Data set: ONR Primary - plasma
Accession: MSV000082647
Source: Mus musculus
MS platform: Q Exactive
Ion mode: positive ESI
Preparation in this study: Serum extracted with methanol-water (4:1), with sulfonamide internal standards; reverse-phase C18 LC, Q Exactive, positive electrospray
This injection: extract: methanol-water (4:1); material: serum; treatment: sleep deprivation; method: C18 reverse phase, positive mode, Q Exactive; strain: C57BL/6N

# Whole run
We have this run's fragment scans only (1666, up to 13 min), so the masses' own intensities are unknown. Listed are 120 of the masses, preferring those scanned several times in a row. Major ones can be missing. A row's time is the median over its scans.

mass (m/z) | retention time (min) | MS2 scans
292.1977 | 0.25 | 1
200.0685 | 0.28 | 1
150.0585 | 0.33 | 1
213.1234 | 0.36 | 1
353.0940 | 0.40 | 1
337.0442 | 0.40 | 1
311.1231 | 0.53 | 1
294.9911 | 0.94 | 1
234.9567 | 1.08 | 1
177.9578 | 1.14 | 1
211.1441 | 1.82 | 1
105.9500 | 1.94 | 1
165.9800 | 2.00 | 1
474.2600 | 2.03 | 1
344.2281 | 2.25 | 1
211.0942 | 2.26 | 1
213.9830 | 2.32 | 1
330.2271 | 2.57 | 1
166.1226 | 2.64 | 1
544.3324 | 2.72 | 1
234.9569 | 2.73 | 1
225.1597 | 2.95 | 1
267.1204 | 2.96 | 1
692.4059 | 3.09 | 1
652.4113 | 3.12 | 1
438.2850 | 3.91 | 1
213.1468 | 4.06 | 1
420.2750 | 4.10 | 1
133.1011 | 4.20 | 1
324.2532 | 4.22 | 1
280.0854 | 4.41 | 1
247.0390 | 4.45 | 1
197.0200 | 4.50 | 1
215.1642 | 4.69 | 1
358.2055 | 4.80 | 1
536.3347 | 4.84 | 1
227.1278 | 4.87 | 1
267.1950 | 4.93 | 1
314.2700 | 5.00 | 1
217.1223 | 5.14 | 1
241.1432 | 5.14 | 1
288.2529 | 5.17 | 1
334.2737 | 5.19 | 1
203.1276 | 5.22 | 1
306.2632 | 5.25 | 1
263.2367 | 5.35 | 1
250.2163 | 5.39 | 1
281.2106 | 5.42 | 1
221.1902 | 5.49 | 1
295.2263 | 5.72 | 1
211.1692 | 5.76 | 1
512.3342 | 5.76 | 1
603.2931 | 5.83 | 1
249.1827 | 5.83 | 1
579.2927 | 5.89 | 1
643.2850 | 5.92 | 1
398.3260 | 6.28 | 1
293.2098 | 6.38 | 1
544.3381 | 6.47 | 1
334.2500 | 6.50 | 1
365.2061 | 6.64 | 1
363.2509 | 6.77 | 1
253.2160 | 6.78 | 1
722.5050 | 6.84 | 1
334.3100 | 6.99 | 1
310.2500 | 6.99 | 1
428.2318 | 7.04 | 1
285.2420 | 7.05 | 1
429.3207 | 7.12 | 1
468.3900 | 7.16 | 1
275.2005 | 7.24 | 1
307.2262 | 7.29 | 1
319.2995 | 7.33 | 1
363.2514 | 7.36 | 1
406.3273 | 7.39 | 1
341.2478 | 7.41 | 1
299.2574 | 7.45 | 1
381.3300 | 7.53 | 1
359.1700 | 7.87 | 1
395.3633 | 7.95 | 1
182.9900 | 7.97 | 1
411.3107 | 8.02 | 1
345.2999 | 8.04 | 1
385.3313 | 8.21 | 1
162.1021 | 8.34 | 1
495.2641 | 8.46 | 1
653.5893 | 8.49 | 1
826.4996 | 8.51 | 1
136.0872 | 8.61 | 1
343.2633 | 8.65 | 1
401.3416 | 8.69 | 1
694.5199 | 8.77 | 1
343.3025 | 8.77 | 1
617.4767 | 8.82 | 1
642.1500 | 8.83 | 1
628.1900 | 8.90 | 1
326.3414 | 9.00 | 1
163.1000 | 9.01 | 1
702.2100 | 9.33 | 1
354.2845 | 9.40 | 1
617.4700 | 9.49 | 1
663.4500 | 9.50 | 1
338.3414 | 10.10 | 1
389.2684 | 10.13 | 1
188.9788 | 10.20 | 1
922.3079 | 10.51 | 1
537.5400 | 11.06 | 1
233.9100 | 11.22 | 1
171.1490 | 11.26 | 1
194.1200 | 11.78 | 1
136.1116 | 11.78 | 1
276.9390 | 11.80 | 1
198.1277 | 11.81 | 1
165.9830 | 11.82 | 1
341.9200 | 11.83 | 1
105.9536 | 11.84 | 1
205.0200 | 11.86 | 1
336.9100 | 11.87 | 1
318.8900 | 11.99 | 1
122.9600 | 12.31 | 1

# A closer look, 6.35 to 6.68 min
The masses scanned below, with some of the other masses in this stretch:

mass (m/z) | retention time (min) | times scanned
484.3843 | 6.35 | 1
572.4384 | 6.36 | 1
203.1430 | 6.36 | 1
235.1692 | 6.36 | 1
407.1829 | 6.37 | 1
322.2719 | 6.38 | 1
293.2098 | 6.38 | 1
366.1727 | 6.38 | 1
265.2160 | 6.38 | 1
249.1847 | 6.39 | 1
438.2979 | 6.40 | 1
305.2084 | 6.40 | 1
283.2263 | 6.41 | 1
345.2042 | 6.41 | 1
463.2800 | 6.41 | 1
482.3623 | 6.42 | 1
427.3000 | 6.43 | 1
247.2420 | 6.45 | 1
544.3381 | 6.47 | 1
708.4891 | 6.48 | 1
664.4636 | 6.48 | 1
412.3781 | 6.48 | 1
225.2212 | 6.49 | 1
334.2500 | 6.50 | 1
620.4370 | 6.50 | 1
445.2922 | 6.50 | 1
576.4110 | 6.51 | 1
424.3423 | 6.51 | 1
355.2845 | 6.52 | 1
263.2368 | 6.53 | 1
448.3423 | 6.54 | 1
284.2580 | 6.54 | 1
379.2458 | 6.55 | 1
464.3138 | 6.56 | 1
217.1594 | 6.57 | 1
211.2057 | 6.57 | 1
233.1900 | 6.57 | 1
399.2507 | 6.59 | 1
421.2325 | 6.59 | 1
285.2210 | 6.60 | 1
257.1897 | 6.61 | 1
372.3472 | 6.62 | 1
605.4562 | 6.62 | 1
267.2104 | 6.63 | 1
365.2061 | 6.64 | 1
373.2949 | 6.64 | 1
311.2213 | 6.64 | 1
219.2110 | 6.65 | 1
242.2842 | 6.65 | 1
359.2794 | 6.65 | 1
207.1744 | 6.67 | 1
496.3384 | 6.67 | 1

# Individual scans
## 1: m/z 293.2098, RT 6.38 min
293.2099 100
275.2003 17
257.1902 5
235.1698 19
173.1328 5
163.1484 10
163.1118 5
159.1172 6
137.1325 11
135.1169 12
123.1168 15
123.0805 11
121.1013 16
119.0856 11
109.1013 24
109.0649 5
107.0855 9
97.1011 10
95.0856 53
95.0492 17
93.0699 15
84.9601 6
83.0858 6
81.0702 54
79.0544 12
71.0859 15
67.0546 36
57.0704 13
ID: Ion formula C18H29O3+; adduct and structure open. Class: Fatty Acyls.
Peak assignments:
  293.2099: C18H29O3+ precursor
  275.2003: C18H27O2+ (H2O lost)
  257.1902: C18H25O+ (2 H2O lost)
  235.1698: C15H23O2+ (C3H6O lost)
  173.1328: C13H17+ (C5H12O3 lost)
  163.1484: C12H19+ (C6H10O3 lost)
  163.1118: C11H15O+ (C7H14O2 lost)
  159.1172: C12H15+ (C6H14O3 lost)
  137.1325: C10H17+ (C8H12O3 lost)
  135.1169: C10H15+ (C8H14O3 lost)
  123.1168: C9H15+ (C9H14O3 lost)
  123.0805: C8H11O+ (C10H18O2 lost)
  121.1013: C9H13+ (C9H16O3 lost)
  119.0856: C9H11+ (C9H18O3 lost)
  109.1013: C8H13+ (C10H16O3 lost)
  109.0649: C7H9O+ (C11H20O2 lost)
  107.0855: C8H11+ (C10H18O3 lost)
  97.1011: C7H13+ (C11H16O3 lost)
  95.0856: C7H11+ (C11H18O3 lost)
  95.0492: C6H7O+ (C12H22O2 lost)
  93.0699: C7H9+
  83.0858: C6H11+
  81.0702: C6H9+
  79.0544: C6H7+
  71.0859: C5H11+
  67.0546: C5H7+
  57.0704: C4H9+

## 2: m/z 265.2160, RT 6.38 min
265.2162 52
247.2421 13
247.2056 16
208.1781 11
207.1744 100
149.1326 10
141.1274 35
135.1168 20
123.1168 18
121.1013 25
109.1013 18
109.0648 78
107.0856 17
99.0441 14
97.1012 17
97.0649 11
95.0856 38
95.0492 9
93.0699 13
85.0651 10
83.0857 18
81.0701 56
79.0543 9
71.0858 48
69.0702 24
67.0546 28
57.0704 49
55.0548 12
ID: Ion formula C17H29O2+; adduct and structure open.
Peak assignments:
  265.2162: C17H29O2+ precursor
  247.2056: C17H27O+ (H2O lost)
  207.1744: C14H23O+ (C3H6O lost)
  149.1326: C11H17+ (C6H12O2 lost)
  141.1274: C9H17O+ (C8H12O lost)
  135.1168: C10H15+ (C7H14O2 lost)
  123.1168: C9H15+ (C8H14O2 lost)
  121.1013: C9H13+ (C8H16O2 lost)
  109.1013: C8H13+ (C9H16O2 lost)
  109.0648: C7H9O+ (C10H20O lost)
  107.0856: C8H11+ (C9H18O2 lost)
  99.0441: C5H7O2+ (C12H22 lost)
  97.1012: C7H13+ (C10H16O2 lost)
  97.0649: C6H9O+ (C11H20O lost)
  95.0856: C7H11+ (C10H18O2 lost)
  95.0492: C6H7O+ (C11H22O lost)
  93.0699: C7H9+ (C10H20O2 lost)
  85.0651: C5H9O+ (C12H20O lost)
  83.0857: C6H11+ (C11H18O2 lost)
  81.0701: C6H9+ (C11H20O2 lost)
  79.0543: C6H7+ (C11H22O2 lost)
  71.0858: C5H11+ (C12H18O2 lost)
  69.0702: C5H9+ (C12H20O2 lost)
  67.0546: C5H7+ (C12H22O2 lost)
  57.0704: C4H9+
  55.0548: C4H7+

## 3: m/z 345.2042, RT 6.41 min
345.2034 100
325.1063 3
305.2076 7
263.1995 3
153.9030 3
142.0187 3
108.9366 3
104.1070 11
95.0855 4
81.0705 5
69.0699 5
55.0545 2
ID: Ion formula probably C19H30NaO4+.
Ranked candidates for C19H30O4 [M+Na]+:
  decylubiquinone, CCCCCCCCCCC1=C(C)C(=O)C(OC)=C(OC)C1=O: 0.32
  Rapanone, CCCCCCCCCCCCCC1=C(O)C(=O)C=C(O)C1=O: 0.03
  not listed: 0.65
Peak assignments:
  345.2034: C19H30NaO4+ precursor
  263.1995: C17H27O2+ (C2H3NaO2 lost)
  95.0855: C7H11+
  81.0705: C6H9+
  69.0699: C5H9+
  55.0545: C4H7+

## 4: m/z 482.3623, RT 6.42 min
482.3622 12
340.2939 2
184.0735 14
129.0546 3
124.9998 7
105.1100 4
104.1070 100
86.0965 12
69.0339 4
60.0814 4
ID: C24H52NO6P, seen as [M+H]+: LPC O-16:0.
Peak assignments:
  482.3622: C24H53NO6P+ precursor
  184.0735: C5H15NO4P+
  124.9998: C2H6O4P+
  104.1070: C5H14NO+
  86.0965: C5H12N+
  60.0814: C3H10N+

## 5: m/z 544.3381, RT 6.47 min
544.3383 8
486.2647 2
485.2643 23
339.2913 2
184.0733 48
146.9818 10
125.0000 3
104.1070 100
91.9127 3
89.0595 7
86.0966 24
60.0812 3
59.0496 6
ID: Ion C26H52NNaO7P+, likely [M+Na]+ of C26H52NO7P; structure open. Class: Glycerophospholipids.
Peak assignments:
  544.3383: C26H52NNaO7P+ precursor
  485.2643: C23H43NaO7P+ (C3H9N lost)
  146.9818: C2H5NaO4P+
  104.1070: C5H14NO+
  86.0966: C5H12N+
  59.0496: C3H7O+

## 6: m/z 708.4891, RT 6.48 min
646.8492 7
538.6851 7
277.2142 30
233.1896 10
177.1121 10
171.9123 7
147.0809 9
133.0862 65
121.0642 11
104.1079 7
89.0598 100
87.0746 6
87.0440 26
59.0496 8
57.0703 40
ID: [M+NH4]+ of C36H66O12, probably Octoxynol-11, CC(C)(C)CC(C)(C)c1ccc(OCCOCCOCCOCCOCCOCCOCCOCCOCCOCCOCCO)cc1. Class: Benzene and substituted derivatives.
Ranked candidates for C36H66O12 [M+NH4]+:
  Octoxynol-11, CC(C)(C)CC(C)(C)c1ccc(OCCOCCOCCOCCOCCOCCOCCOCCOCCOCCOCCO)cc1: 0.74
  CCCCCCCCc1ccc(OCCOCCOCCOCCOCCOCCOCCOCCOCCOCCOCCO)cc1: 0.03
  not listed: 0.23
Peak assignments:
  233.1896: C16H25O+ (piece *CCOc1ccc(C(C)(C)CC(C)(C)C)cc1)
  177.1121: C8H17O4+ (piece *CCOCCOCCOCCO)
  147.0809: C10H11O+
  133.0862: C6H13O3+ (piece *CCOCCOCCO)
  121.0642: C8H9O+
  89.0598: C4H9O2+ (piece *CCOCCO)
  87.0440: C4H7O2+
  59.0496: C3H7O+
  57.0703: C4H9+ (piece *C(C)(C)C)

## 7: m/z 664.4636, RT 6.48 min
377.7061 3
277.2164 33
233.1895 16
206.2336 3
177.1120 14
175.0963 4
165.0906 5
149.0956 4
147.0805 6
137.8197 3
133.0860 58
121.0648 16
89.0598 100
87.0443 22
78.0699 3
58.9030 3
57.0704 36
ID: Ion C34H66NO11+, likely [M+NH4]+ of C34H62O11; structure open.
Ranked candidates for C34H62O11 [M+NH4]+:
  Oxtoxynol-10, CC(C)(C)CC(C)(C)c1ccc(OCCOCCOCCOCCOCCOCCOCCOCCOCCOCCO)cc1: 0.48
  CCCCCCCCc1ccc(OCCOCCOCCOCCOCCOCCOCCOCCOCCOCCO)cc1: 0.10
  not listed: 0.42
Peak assignments:
  277.2164: C18H29O2+
  233.1895: C16H25O+
  177.1120: C8H17O4+
  175.0963: C8H15O4+
  165.0906: C10H13O2+
  149.0956: C10H13O+
  147.0805: C10H11O+
  133.0860: C6H13O3+
  121.0648: C8H9O+
  89.0598: C4H9O2+
  87.0443: C4H7O2+
  57.0704: C4H9+

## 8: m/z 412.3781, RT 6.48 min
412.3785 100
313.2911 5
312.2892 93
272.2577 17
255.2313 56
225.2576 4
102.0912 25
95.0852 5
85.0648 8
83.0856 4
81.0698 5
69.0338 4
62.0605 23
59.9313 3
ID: Ion C25H50NO3+, likely [M+H]+ of C25H49NO3; structure open. Class: Fatty Acyls.
Ranked candidates for C25H49NO3 [M+H]+:
  CCCCCCCCCCCCCC(=O)OCCN1C(C)(C)CC(O)CC1(C)C (in silico): 0.18
  not listed: 0.82
Peak assignments:
  412.3785: C25H50NO3+ precursor
  312.2892: C19H38NO2+ (C6H12O lost)
  272.2577: C16H34NO2+ (C9H16O lost)
  255.2313: C16H31O2+ (C9H19NO lost)
  225.2576: C16H33+ (C9H17NO3 lost)
  102.0912: C5H12NO+
  95.0852: C7H11+
  85.0648: C5H9O+
  81.0698: C6H9+
  69.0338: C4H5O+
  62.0605: C2H8NO+

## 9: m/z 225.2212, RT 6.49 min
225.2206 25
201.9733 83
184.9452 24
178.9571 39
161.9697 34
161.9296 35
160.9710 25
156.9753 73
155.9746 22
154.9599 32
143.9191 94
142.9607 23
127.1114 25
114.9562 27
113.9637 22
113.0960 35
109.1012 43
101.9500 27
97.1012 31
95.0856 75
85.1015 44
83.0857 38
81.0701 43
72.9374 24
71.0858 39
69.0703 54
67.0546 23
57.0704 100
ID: Ion formula C15H29O+; adduct and structure open. Much of the strong signal is not assigned to this ion.

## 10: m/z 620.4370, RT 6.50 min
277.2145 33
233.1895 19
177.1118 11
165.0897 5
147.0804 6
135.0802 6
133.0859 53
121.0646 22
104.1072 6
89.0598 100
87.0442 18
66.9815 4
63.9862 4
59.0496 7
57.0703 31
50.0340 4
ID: Ion C32H62NO10+, likely [M+NH4]+ of C32H58O10; structure open.
Ranked candidates for C32H58O10 [M+NH4]+:
  Igepal CA, CC(C)(C)CC(C)(C)c1ccc(OCCOCCOCCOCCOCCOCCOCCOCCOCCO)cc1: 0.48
  CCCCCCCCc1ccc(OCCOCCOCCOCCOCCOCCOCCOCCOCCO)cc1: 0.10
  not listed: 0.42
Peak assignments:
  233.1895: C16H25O+
  177.1118: C8H17O4+
  147.0804: C10H11O+
  135.0802: C9H11O+
  133.0859: C6H13O3+
  121.0646: C8H9O+
  89.0598: C4H9O2+
  87.0442: C4H7O2+
  59.0496: C3H7O+
  57.0703: C4H9+

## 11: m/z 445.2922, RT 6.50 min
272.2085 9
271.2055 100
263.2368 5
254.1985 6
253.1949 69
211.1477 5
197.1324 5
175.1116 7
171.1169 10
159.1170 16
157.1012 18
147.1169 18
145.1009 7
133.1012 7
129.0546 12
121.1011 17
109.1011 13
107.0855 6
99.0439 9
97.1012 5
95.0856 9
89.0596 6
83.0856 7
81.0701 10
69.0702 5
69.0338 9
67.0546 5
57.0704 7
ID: Ion C27H41O5+, likely [M+H]+ of C27H40O5; structure open. Class: Steroids and steroid derivatives.
Peak assignments:
  271.2055: C19H27O+ (C8H14O4 lost)
  263.2368: C18H31O+ (C9H10O4 lost)
  253.1949: C19H25+ (C8H16O5 lost)
  211.1477: C16H19+
  197.1324: C15H17+
  175.1116: C12H15O+
  171.1169: C13H15+
  159.1170: C12H15+
  157.1012: C12H13+
  147.1169: C11H15+
  145.1009: C11H13+
  133.1012: C10H13+
  129.0546: C6H9O3+
  121.1011: C9H13+
  109.1011: C8H13+
  107.0855: C8H11+
  99.0439: C5H7O2+
  97.1012: C7H13+
  95.0856: C7H11+
  83.0856: C6H11+
  81.0701: C6H9+
  69.0702: C5H9+
  69.0338: C4H5O+
  67.0546: C5H7+
  57.0704: C4H9+

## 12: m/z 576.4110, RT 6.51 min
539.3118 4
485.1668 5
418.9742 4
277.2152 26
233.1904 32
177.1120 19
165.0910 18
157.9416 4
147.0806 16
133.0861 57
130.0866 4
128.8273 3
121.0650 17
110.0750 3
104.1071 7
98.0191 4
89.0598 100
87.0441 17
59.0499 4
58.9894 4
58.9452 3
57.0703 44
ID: Ion formula C30H58NO9+; adduct and structure open.
Peak assignments:
  277.2152: C18H29O2+
  233.1904: C16H25O+
  177.1120: C8H17O4+
  165.0910: C10H13O2+
  147.0806: C10H11O+
  133.0861: C6H13O3+
  121.0650: C8H9O+
  89.0598: C4H9O2+
  87.0441: C4H7O2+
  57.0703: C4H9+

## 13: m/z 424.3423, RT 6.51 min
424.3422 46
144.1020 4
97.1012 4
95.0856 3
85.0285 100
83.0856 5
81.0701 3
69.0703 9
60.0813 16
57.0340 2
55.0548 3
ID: Ion formula C25H46NO4+; adduct and structure open. Class: Fatty Acyls.
Peak assignments:
  424.3422: C25H46NO4+ precursor
  144.1020: C7H14NO2+
  85.0285: C4H5O2+
  83.0856: C6H11+
  69.0703: C5H9+
  60.0813: C3H10N+

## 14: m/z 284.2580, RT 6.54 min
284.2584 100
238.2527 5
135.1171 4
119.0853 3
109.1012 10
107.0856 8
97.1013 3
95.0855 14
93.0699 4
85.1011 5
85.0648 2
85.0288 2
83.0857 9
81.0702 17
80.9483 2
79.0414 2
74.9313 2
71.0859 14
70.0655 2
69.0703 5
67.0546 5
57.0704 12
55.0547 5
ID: Ion formula probably C17H34NO2+.
Peak assignments:
  284.2584: C17H34NO2+ precursor
  238.2527: C16H32N+ (CH2O2 lost)
  135.1171: C10H15+
  119.0853: C9H11+
  109.1012: C8H13+ (C9H21NO2 lost)
  107.0856: C8H11+
  97.1013: C7H13+ (C10H21NO2 lost)
  95.0855: C7H11+ (C10H23NO2 lost)
  93.0699: C7H9+
  85.1011: C6H13+ (C11H21NO2 lost)
  85.0648: C5H9O+ (C12H25NO lost)
  85.0288: C4H5O2+ (C13H29N lost)
  83.0857: C6H11+
  81.0702: C6H9+
  79.0414: C5H5N+•
  71.0859: C5H11+
  70.0655: C4H8N+
  69.0703: C5H9+
  67.0546: C5H7+
  57.0704: C4H9+
  55.0547: C4H7+

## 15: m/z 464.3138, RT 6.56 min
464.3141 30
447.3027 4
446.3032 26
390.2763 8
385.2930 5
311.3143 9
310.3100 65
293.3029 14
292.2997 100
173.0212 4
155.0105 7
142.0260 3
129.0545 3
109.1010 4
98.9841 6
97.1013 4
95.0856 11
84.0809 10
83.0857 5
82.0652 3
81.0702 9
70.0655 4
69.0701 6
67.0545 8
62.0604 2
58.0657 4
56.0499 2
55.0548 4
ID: Ion C23H47NO6P+, likely [M+H]+ of C23H46NO6P; structure open. Class: Glycerophospholipids.
Ranked candidates for C23H46NO6P [M+H]+:
  CCCCCC=CCC=CCCCCCCCCNCCOP(=O)(O)OCC(O)CO (in silico): 0.13
  not listed: 0.87
Peak assignments:
  464.3141: C23H47NO6P+ precursor
  446.3032: C23H45NO5P+ (H2O lost)
  390.2763: C20H41NO4P+ (C3H6O2 lost)
  310.3100: C20H40NO+ (C3H7O5P lost)
  292.2997: C20H38N+ (C3H9O6P lost)
  155.0105: C3H8O5P+
  109.1010: C8H13+
  98.9841: H4O4P+
  97.1013: C7H13+
  95.0856: C7H11+
  84.0809: C5H10N+
  83.0857: C6H11+
  81.0702: C6H9+
  69.0701: C5H9+
  67.0545: C5H7+
  58.0657: C3H8N+
  55.0548: C4H7+

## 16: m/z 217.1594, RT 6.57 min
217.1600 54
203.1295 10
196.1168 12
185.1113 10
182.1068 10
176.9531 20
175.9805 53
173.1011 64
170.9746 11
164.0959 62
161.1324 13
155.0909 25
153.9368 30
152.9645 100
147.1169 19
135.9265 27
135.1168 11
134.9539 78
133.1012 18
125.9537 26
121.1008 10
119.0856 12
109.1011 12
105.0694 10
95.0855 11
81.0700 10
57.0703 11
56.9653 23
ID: Ion formula C15H21O+; adduct and structure open. May be an in-source fragment. Much of the strong signal is not assigned to this ion.

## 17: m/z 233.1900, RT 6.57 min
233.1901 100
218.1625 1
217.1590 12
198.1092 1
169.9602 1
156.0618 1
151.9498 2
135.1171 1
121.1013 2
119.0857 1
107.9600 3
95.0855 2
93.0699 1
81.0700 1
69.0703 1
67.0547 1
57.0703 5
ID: Ion formula C16H25O+; adduct and structure open.
Peak assignments:
  233.1901: C16H25O+ precursor
  217.1590: C15H21O+ (CH4 lost)
  135.1171: C10H15+ (C6H10O lost)
  121.1013: C9H13+ (C7H12O lost)
  119.0857: C9H11+ (C7H14O lost)
  95.0855: C7H11+ (C9H14O lost)
  93.0699: C7H9+ (C9H16O lost)
  81.0700: C6H9+ (C10H16O lost)
  69.0703: C5H9+ (C11H16O lost)
  67.0547: C5H7+ (C11H18O lost)
  57.0703: C4H9+ (C12H16O lost)

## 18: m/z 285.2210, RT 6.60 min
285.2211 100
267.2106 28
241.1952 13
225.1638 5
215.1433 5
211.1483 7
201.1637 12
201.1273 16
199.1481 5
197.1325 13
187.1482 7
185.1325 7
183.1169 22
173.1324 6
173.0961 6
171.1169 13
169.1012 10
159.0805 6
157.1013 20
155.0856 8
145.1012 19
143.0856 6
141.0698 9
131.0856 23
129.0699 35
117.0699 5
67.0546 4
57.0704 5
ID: Ion formula C20H29O+; adduct and structure open.
Peak assignments:
  285.2211: C20H29O+ precursor
  267.2106: C20H27+ (H2O lost)
  241.1952: C18H25+ (C2H4O lost)
  225.1638: C17H21+ (C3H8O lost)
  215.1433: C15H19O+ (C5H10 lost)
  211.1483: C16H19+ (C4H10O lost)
  201.1637: C15H21+ (C5H8O lost)
  201.1273: C14H17O+ (C6H12 lost)
  199.1481: C15H19+ (C5H10O lost)
  197.1325: C15H17+ (C5H12O lost)
  187.1482: C14H19+ (C6H10O lost)
  185.1325: C14H17+ (C6H12O lost)
  183.1169: C14H15+ (C6H14O lost)
  173.1324: C13H17+ (C7H12O lost)
  173.0961: C12H13O+ (C8H16 lost)
  171.1169: C13H15+ (C7H14O lost)
  169.1012: C13H13+ (C7H16O lost)
  159.0805: C11H11O+ (C9H18 lost)
  157.1013: C12H13+ (C8H16O lost)
  155.0856: C12H11+ (C8H18O lost)
  145.1012: C11H13+ (C9H16O lost)
  143.0856: C11H11+ (C9H18O lost)
  141.0698: C11H9+ (C9H20O lost)
  131.0856: C10H11+ (C10H18O lost)
  129.0699: C10H9+ (C10H20O lost)
  117.0699: C9H9+ (C11H20O lost)
  67.0546: C5H7+
  57.0704: C4H9+

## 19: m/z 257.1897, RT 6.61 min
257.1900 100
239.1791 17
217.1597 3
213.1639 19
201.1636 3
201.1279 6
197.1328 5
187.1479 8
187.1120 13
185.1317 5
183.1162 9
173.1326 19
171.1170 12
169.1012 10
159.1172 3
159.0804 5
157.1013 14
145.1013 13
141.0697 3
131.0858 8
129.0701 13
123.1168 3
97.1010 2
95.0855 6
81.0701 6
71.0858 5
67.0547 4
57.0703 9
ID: Ion formula C18H25O+; adduct and structure open.
Peak assignments:
  257.1900: C18H25O+ precursor
  239.1791: C18H23+ (H2O lost)
  217.1597: C15H21O+ (C3H4 lost)
  213.1639: C16H21+ (C2H4O lost)
  201.1636: C15H21+ (C3H4O lost)
  201.1279: C14H17O+ (C4H8 lost)
  197.1328: C15H17+ (C3H8O lost)
  187.1479: C14H19+ (C4H6O lost)
  187.1120: C13H15O+ (C5H10 lost)
  185.1317: C14H17+ (C4H8O lost)
  183.1162: C14H15+ (C4H10O lost)
  173.1326: C13H17+ (C5H8O lost)
  171.1170: C13H15+ (C5H10O lost)
  169.1012: C13H13+ (C5H12O lost)
  159.1172: C12H15+ (C6H10O lost)
  159.0804: C11H11O+ (C7H14 lost)
  157.1013: C12H13+ (C6H12O lost)
  145.1013: C11H13+ (C7H12O lost)
  141.0697: C11H9+ (C7H16O lost)
  131.0858: C10H11+ (C8H14O lost)
  129.0701: C10H9+ (C8H16O lost)
  123.1168: C9H15+ (C9H10O lost)
  97.1010: C7H13+ (C11H12O lost)
  95.0855: C7H11+ (C11H14O lost)
  81.0701: C6H9+ (C12H16O lost)
  71.0858: C5H11+ (C13H14O lost)
  67.0547: C5H7+ (C13H18O lost)
  57.0703: C4H9+

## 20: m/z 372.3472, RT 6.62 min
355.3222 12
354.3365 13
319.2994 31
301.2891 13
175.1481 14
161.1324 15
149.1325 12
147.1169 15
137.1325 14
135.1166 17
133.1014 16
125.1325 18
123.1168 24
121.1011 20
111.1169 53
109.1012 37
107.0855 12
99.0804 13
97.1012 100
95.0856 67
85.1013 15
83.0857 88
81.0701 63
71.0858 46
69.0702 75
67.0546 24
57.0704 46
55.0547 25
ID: Level 3: related to FA 22:1 amide, with +H2O2 (+34.0055 Da). Ion C22H46NO3+, neutral C22H45NO3. The scaffold is a hypothesis.
Peak assignments:
  355.3222: C22H43O3+ (NH3 lost)
  149.1325: C11H17+
  137.1325: C10H17+
  135.1166: C10H15+
  125.1325: C9H17+
  123.1168: C9H15+
  121.1011: C9H13+
  111.1169: C8H15+
  109.1012: C8H13+
  107.0855: C8H11+
  97.1012: C7H13+
  95.0856: C7H11+
  85.1013: C6H13+
  83.0857: C6H11+
  81.0701: C6H9+
  71.0858: C5H11+
  69.0702: C5H9+
  67.0546: C5H7+
  57.0704: C4H9+
  55.0547: C4H7+

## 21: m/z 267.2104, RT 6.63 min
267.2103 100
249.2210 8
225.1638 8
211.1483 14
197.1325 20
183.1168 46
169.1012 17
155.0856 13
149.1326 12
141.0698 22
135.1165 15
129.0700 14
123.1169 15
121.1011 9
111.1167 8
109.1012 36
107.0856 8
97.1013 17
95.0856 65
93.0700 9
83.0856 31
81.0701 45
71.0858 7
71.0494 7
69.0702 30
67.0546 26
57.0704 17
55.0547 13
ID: Ion formula C20H27+; adduct and structure open.
Peak assignments:
  267.2103: C20H27+ precursor
  225.1638: C17H21+ (C3H6 lost)
  211.1483: C16H19+ (C4H8 lost)
  197.1325: C15H17+ (C5H10 lost)
  183.1168: C14H15+ (C6H12 lost)
  169.1012: C13H13+ (C7H14 lost)
  155.0856: C12H11+ (C8H16 lost)
  149.1326: C11H17+ (C9H10 lost)
  141.0698: C11H9+ (C9H18 lost)
  135.1165: C10H15+ (C10H12 lost)
  129.0700: C10H9+ (C10H18 lost)
  123.1169: C9H15+ (C11H12 lost)
  121.1011: C9H13+ (C11H14 lost)
  111.1167: C8H15+ (C12H12 lost)
  109.1012: C8H13+ (C12H14 lost)
  107.0856: C8H11+ (C12H16 lost)
  97.1013: C7H13+ (C13H14 lost)
  95.0856: C7H11+ (C13H16 lost)
  93.0700: C7H9+ (C13H18 lost)
  83.0856: C6H11+ (C14H16 lost)
  81.0701: C6H9+ (C14H18 lost)
  71.0858: C5H11+ (C15H16 lost)
  69.0702: C5H9+ (C15H18 lost)
  67.0546: C5H7+
  57.0704: C4H9+
  55.0547: C4H7+

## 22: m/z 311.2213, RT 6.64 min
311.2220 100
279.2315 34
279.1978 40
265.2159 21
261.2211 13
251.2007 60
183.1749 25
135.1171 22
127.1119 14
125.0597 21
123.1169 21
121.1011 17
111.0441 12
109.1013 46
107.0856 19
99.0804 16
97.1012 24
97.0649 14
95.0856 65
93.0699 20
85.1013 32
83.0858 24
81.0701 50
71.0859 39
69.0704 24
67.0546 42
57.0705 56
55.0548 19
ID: Level 3: related to the [M+H-H2O]+ ion of 8-hydroxy-8-(3-octyloxiran-2-yl)octanoic acid, CCCCCCCCC1OC1C(O)CCCCCCC(=O)O, with +O -H2 (+13.9793 Da). Ion formula C18H31O4+. The formula is firmer than the structure.
Peak assignments:
  311.2220: C18H31O4+ precursor
  265.2159: C17H29O2+ (CH2O2 lost)
  135.1171: C10H15+ (C8H16O4 lost)
  125.0597: C7H9O2+ (C11H22O2 lost)
  123.1169: C9H15+ (C9H16O4 lost)
  121.1011: C9H13+ (C9H18O4 lost)
  111.0441: C6H7O2+
  109.1013: C8H13+
  107.0856: C8H11+
  99.0804: C6H11O+
  97.1012: C7H13+
  97.0649: C6H9O+
  95.0856: C7H11+
  93.0699: C7H9+
  85.1013: C6H13+
  83.0858: C6H11+
  81.0701: C6H9+
  71.0859: C5H11+
  69.0704: C5H9+
  67.0546: C5H7+
  57.0705: C4H9+
  55.0548: C4H7+

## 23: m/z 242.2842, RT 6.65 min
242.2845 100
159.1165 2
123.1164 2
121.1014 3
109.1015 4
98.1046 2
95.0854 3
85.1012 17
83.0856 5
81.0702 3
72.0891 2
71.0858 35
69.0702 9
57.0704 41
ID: Ion formula C16H36N+; adduct and structure open. Class: Organonitrogen compounds.
Peak assignments:
  242.2845: C16H36N+ precursor
  85.1012: C6H13+ (C10H23N lost)
  83.0856: C6H11+
  71.0858: C5H11+ (C11H25N lost)
  69.0702: C5H9+
  57.0704: C4H9+ (C12H27N lost)

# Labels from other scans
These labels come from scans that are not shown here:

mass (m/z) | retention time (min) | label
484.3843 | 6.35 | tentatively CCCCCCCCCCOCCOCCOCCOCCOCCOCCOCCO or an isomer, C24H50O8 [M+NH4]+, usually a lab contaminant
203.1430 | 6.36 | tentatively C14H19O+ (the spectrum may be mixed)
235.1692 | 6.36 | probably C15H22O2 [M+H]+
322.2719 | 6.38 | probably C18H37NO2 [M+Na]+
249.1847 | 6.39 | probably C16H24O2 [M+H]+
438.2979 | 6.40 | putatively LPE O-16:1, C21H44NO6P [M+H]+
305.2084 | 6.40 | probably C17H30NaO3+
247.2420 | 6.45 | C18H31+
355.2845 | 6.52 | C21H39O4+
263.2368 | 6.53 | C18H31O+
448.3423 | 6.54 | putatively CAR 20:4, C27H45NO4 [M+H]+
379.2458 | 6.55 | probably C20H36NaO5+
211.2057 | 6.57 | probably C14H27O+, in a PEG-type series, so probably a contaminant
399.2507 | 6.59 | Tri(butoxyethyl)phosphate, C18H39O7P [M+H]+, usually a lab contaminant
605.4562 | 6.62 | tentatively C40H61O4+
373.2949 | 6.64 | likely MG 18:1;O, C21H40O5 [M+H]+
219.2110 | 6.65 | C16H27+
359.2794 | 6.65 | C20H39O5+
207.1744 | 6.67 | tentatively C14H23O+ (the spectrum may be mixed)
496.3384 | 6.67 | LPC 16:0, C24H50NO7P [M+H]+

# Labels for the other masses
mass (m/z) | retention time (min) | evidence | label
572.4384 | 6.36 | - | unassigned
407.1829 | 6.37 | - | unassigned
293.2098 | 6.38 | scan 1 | C18H29O3+
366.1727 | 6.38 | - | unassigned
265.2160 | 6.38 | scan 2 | C17H29O2+
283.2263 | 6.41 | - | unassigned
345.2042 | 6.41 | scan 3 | tentatively C19H30NaO4+
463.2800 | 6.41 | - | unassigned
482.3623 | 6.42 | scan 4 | putatively LPC O-16:0, C24H52NO6P [M+H]+
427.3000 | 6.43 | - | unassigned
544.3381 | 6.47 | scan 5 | probably C26H52NO7P [M+Na]+
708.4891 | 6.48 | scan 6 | likely Octoxynol-11, C36H66O12 [M+NH4]+, usually a lab contaminant
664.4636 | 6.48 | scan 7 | probably C34H62O11 [M+NH4]+
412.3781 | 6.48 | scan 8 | probably C25H49NO3 [M+H]+
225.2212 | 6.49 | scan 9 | probably C15H29O+ (the spectrum may be mixed)
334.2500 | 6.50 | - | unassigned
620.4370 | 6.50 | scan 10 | probably C32H58O10 [M+NH4]+
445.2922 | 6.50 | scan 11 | probably C27H40O5 [M+H]+
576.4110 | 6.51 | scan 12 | C30H58NO9+
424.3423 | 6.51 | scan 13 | C25H46NO4+
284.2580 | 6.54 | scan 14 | tentatively C17H34NO2+
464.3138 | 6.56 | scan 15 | probably C23H46NO6P [M+H]+
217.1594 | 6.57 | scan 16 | probably C15H21O+ (the spectrum may be mixed)
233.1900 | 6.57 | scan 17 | C16H25O+
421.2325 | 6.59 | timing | probably [M+Na]+ of the molecule that gives 399.2507 (Tri(butoxyethyl)phosphate), usually a lab contaminant
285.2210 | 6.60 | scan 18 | C20H29O+
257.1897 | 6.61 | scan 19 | C18H25O+
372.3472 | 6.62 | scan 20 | C22H46NO3+
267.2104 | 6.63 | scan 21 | C20H27+
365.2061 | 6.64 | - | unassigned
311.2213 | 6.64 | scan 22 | C18H31O4+
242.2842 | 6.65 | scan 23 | C16H36N+

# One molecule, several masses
- At 6.59 min, 2 masses probably come from one molecule, Tri(butoxyethyl)phosphate (C18H39O7P), usually a lab contaminant: 399.2507 [M+H]+ and 421.2325 [M+Na]+.